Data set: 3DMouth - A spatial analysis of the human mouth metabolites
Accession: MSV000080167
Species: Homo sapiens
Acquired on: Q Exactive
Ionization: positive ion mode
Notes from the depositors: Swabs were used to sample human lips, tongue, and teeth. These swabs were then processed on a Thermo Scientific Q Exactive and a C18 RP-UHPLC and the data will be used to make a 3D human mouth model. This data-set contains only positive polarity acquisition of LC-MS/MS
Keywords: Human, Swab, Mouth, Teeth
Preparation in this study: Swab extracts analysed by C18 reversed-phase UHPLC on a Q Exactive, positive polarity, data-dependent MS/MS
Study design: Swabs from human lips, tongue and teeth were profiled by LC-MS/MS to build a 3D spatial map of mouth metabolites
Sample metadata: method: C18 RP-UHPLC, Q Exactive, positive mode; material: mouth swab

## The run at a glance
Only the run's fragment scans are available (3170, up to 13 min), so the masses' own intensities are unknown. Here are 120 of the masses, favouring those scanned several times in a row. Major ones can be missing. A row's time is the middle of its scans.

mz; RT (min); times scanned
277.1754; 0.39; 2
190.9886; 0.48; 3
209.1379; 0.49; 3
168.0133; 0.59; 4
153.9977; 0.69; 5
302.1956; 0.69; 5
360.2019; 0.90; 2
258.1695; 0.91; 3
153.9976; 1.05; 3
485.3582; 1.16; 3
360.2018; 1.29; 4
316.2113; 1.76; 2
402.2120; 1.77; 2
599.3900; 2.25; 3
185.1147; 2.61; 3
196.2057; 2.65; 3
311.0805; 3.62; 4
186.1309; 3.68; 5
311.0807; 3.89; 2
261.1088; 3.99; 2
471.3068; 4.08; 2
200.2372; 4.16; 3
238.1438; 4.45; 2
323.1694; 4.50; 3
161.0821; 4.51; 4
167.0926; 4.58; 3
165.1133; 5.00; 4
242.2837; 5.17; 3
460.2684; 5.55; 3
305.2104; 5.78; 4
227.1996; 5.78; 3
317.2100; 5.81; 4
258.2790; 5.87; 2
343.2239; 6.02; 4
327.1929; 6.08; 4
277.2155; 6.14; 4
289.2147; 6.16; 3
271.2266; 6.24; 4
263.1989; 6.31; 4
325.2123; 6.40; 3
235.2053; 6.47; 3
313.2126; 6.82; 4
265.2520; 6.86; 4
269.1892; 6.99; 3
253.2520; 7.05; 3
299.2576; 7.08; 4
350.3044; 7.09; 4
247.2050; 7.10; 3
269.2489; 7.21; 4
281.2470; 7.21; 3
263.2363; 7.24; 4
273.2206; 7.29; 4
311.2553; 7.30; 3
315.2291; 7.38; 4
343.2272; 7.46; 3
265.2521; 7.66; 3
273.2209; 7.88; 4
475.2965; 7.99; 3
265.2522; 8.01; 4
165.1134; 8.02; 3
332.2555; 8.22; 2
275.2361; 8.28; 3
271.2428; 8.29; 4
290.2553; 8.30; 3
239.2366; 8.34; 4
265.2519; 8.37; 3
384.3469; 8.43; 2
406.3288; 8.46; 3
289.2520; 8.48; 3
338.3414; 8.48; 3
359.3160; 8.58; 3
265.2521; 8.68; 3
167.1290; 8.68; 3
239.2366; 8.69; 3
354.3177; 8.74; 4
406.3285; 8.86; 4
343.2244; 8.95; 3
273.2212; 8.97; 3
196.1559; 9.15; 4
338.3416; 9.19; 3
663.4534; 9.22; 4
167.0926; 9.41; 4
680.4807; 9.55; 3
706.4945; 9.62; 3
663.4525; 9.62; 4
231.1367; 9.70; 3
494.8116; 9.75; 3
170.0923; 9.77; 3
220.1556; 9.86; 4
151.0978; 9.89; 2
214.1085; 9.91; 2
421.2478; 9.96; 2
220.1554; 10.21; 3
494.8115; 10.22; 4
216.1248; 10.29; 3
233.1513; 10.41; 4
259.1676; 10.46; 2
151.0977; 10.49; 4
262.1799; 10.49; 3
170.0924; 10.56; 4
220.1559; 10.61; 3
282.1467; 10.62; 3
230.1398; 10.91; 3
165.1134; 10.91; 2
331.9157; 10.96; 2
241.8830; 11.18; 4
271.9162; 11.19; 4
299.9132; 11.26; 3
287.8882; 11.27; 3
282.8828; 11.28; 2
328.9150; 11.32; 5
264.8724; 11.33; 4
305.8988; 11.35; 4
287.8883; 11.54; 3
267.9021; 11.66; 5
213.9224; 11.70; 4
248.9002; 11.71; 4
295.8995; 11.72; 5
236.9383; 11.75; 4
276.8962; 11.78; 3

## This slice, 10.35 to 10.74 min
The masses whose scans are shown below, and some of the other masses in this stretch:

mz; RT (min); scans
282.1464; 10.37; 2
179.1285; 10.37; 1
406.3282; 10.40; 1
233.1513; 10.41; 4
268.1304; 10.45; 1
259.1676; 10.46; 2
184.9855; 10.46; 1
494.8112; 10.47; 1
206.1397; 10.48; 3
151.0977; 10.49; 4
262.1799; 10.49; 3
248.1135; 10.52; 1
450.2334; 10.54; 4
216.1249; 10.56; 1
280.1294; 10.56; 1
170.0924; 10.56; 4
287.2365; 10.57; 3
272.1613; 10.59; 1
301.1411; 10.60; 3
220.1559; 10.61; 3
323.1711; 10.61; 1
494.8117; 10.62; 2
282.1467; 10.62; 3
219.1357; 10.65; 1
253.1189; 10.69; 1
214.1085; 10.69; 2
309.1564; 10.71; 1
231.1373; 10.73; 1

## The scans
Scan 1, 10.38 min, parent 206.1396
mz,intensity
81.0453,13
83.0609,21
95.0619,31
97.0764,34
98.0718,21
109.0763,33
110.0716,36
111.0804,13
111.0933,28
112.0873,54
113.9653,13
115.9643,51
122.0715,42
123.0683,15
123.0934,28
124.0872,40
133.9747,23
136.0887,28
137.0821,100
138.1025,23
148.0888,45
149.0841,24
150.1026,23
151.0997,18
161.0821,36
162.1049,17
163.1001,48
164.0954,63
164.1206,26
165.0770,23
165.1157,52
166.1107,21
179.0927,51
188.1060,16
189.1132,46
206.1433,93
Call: Losses from the precursor: NH3 to 189.1132, C2H7N to 161.0821. Low-mass fragments fit 150.1026 C8H12N3+, 138.1025 C7H12N3+, 124.0872 C6H10N3+, 122.0715 C6H8N3+, 112.0873 C5H10N3+, 110.0716 C5H8N3+, 109.0763 C6H9N2+, 98.0718 C4H8N3+, 97.0764 C5H9N2+, 83.0609 C4H7N2+, 81.0453 C4H5N2+. Often a marker: 110.0716 (histidine immonium); isomers are possible. No confident formula. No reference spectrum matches.

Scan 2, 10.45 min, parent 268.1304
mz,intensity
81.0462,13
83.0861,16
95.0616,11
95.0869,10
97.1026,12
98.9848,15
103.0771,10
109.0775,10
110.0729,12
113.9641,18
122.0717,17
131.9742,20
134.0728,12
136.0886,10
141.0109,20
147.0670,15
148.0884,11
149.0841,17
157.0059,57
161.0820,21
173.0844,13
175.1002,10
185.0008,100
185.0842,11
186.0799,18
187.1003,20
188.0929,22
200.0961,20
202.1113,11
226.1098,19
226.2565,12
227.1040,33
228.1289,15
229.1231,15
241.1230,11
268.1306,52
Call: Likely calcium adduct ion: CaC9H23N3O2Na+.

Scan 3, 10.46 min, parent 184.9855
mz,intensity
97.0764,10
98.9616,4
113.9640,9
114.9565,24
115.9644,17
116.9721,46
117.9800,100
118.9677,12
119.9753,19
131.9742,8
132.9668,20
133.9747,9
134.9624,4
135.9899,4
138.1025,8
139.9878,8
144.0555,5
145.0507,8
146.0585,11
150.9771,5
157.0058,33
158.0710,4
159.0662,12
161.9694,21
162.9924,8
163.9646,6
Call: Likely inorganic or metal-containing ion.

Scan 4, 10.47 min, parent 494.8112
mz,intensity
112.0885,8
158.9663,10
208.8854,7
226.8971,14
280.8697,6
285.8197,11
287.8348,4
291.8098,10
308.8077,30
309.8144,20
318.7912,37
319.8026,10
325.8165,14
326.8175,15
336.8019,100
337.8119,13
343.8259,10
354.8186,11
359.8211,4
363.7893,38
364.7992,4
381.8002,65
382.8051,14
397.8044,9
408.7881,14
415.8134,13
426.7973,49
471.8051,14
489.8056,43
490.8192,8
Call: Likely inorganic or metal-containing ion.

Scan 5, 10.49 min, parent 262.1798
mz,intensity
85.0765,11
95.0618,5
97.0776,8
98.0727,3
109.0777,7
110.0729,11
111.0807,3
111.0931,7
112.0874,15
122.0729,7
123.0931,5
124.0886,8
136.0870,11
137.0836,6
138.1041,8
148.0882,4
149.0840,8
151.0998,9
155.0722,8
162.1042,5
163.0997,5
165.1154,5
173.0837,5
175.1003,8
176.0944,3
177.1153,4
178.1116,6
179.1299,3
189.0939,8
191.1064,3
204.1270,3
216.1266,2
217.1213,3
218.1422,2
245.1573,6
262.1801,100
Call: Tentative composition C16H24NO2+. This spectrum alone may not be enough to confirm it.

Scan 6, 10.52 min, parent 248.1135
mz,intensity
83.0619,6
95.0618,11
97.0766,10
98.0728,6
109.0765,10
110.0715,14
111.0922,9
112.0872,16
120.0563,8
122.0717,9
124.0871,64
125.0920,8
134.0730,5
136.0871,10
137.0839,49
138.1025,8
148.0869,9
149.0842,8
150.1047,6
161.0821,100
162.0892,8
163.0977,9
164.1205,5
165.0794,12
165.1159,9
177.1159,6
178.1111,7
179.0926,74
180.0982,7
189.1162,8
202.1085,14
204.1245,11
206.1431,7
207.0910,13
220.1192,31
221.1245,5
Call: Losses from the precursor: CO to 220.1192, CO2 to 204.1245, CH2O2 to 202.1085. Candidate ion formulas, none certain: C11H14N5O2+, score 0.73. The first would be C11H13N5O2 as [M+H]+. Under C11H14N5O2+: assigned ions: 220.1192 C10H14N5O+, 204.1245 C10H14N5+, 179.0926 C8H11N4O+, 163.0977 C8H11N4+, 161.0821 C8H9N4+, 148.0869 C8H10N3+, 138.1025 C7H12N3+, 136.0871 C7H10N3+, 124.0871 C6H10N3+, 122.0717 C6H8N3+, 120.0563 C6H6N3+, 112.0872 C5H10N3+, 111.0922 C6H11N2+, 110.0715 C5H8N3+, 109.0765 C6H9N2+, 97.0766 C5H9N2+. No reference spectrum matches.

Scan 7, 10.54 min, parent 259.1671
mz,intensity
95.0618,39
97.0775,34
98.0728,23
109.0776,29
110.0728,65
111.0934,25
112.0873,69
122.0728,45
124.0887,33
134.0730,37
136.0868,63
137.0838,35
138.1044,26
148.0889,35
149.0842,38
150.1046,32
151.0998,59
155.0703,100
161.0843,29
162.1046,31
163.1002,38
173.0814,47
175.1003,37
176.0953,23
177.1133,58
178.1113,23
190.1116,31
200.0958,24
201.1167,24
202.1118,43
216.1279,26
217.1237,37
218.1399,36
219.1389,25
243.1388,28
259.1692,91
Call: Low-mass fragments fit 136.0868 C7H10N3+, 112.0873 C5H10N3+. No confident formula. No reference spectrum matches.

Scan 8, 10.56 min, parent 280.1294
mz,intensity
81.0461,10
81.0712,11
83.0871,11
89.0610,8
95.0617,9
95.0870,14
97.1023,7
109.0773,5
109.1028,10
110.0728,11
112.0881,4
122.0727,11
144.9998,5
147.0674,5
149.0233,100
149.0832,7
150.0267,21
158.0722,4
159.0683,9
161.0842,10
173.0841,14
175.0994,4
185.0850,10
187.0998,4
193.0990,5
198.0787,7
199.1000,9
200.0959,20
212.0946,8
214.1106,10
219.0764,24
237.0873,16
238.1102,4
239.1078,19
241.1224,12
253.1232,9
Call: Candidate ion formulas, none certain: C13H18N3O4+, score 0.24. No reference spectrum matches.

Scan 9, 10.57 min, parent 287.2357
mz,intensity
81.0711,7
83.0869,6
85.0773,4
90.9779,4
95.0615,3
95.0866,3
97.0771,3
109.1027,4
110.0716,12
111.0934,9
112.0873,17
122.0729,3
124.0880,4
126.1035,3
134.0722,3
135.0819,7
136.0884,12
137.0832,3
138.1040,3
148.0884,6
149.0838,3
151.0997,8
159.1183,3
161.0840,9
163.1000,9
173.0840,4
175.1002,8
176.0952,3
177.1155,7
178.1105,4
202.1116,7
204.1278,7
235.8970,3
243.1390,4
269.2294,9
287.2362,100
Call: Low-mass fragments fit 97.0771 C5H9N2+, 95.0866 C7H11+. No confident formula. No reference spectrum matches.

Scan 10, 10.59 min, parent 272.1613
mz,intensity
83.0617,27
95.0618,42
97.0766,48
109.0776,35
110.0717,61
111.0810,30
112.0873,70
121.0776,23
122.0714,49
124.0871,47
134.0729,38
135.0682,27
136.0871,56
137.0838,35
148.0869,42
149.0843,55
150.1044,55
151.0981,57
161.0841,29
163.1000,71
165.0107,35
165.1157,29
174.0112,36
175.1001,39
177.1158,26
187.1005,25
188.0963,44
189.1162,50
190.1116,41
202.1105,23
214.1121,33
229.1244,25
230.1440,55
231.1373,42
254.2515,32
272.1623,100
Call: Low-mass fragments fit 136.0871 C7H10N3+, 124.0871 C6H10N3+, 122.0714 C6H8N3+, 112.0873 C5H10N3+, 111.0810 C7H11O+, 110.0717 C5H8N3+, 97.0766 C5H9N2+. Often a marker: 110.0717 (histidine immonium); isomers are possible. Candidate ion formulas, none certain: C12H22N3O4+, score 0.09. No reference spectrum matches.

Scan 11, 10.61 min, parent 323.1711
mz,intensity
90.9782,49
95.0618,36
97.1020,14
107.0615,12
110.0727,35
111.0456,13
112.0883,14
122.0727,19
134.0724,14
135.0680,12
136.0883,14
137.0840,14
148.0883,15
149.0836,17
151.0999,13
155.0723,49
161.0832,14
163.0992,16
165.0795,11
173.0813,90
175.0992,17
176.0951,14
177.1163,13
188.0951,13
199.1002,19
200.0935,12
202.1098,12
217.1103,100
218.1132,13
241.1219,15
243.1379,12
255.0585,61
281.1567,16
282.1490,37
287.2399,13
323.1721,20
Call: Tentative composition C14H27O8+. A better scan would help confirm this. Much of the strong signal is not assigned to this ion.

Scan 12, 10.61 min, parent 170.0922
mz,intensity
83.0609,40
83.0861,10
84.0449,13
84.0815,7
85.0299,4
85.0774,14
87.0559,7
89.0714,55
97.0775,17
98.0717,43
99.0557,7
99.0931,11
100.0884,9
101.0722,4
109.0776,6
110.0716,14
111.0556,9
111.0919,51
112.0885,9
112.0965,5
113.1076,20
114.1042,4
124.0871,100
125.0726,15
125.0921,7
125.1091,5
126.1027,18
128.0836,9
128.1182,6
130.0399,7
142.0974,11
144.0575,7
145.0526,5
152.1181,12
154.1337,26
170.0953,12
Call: C7H12N3O2+; most likely C7H11N3O2 as [M+H]+. No structure assigned.
Annotated peaks: m/z 142.0974 C6H12N3O+ loss of CO; m/z 126.1027 C6H12N3+ loss of CO2; m/z 124.0871 C6H10N3+ loss of CH2O2; m/z 111.0919 C6H11N2+ loss of CHNO2; m/z 111.0556 C5H7N2O+ loss of C2H5NO; m/z 110.0716 C5H8N3+ loss of C2H4O2; m/z 101.0722 C4H9N2O+ loss of C3H3NO; m/z 99.0557 C4H7N2O+ loss of C3H5NO; m/z 98.0717 C4H8N3+ loss of C3H4O2; m/z 89.0714 C3H9N2O+ loss of C4H3NO; m/z 87.0559 C3H7N2O+ loss of C4H5NO; m/z 84.0815 C5H10N+ loss of C2H2N2O2; m/z 84.0449 C4H6NO+ loss of C3H6N2O; m/z 83.0861 C6H11+ loss of CHN3O2; m/z 83.0609 C4H7N2+ loss of C3H5NO2

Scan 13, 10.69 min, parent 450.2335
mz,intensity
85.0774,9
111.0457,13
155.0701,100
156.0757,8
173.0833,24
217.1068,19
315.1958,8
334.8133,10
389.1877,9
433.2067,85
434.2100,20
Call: Tentatively Lactone G (AA-DEG), O=C1CCCCC(=O)OCCOCCO1 (C10H16O5, [2M+NH4]+). Another ion of the same compound would help confirm this.
Annotated peaks: m/z 433.2067 C20H33O10+ loss of NH3; m/z 217.1068 C10H17O5+; m/z 173.0833 C11H11NO+•; m/z 155.0701 C8H11O3+

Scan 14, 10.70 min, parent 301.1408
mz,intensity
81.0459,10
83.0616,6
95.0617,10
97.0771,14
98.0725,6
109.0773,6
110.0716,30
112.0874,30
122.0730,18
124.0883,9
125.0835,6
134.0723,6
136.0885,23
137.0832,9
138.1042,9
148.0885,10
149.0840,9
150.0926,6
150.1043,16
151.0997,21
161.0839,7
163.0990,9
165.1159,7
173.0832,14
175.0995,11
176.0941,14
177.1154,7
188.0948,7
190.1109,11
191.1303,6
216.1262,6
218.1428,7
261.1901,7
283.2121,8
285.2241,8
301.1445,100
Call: Low-mass fragments fit 150.0926 C9H12NO+, 112.0874 C5H10N3+, 110.0716 C5H8N3+, 97.0771 C5H9N2+. Often a marker: 110.0716 (histidine immonium); isomers are possible. No confident formula. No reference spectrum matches.

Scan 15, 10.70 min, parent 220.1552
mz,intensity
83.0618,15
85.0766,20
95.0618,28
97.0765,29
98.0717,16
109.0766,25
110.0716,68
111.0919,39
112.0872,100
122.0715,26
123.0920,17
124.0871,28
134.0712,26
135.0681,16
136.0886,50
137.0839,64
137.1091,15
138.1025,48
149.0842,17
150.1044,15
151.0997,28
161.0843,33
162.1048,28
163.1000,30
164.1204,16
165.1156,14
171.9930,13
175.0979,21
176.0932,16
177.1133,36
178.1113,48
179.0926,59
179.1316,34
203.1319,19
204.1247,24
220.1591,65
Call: Losses from the precursor: C2H7N to 175.0979. Low-mass fragments fit 138.1025 C7H12N3+, 134.0712 C7H8N3+, 124.0871 C6H10N3+, 123.0920 C7H11N2+, 122.0715 C6H8N3+, 112.0872 C5H10N3+, 111.0919 C6H11N2+, 110.0716 C5H8N3+, 109.0766 C6H9N2+, 98.0717 C4H8N3+, 97.0765 C5H9N2+, 85.0766 C4H9N2+. Often a marker: 110.0716 (histidine immonium); isomers are possible. No confident formula. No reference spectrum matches.

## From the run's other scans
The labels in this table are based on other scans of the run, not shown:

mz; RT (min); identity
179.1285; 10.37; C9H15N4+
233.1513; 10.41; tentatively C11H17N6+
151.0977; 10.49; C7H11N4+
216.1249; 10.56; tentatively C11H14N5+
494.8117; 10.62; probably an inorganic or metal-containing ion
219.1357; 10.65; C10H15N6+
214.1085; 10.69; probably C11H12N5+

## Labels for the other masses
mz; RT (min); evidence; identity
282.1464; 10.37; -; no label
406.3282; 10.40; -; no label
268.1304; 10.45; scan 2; probably a calcium adduct ion
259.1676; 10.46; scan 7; no label
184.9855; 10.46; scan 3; probably an inorganic or metal-containing ion
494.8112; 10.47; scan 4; probably an inorganic or metal-containing ion
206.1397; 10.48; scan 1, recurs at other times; no label (perhaps background, or a peak's tail)
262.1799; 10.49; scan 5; tentatively C16H24NO2+
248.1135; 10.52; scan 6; no label
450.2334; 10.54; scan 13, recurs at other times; tentatively Lactone G (AA-DEG), C10H16O5 [2M+NH4]+, usually a lab contaminant (perhaps background, or a peak's tail)
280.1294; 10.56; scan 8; no label
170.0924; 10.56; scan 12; probably C7H11N3O2 [M+H]+
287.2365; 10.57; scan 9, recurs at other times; no label (perhaps background, or a peak's tail)
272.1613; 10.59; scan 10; no label
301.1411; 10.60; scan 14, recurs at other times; no label (perhaps background, or a peak's tail)
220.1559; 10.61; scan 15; no label
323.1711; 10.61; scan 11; tentatively C14H27O8+ (the spectrum may be mixed)
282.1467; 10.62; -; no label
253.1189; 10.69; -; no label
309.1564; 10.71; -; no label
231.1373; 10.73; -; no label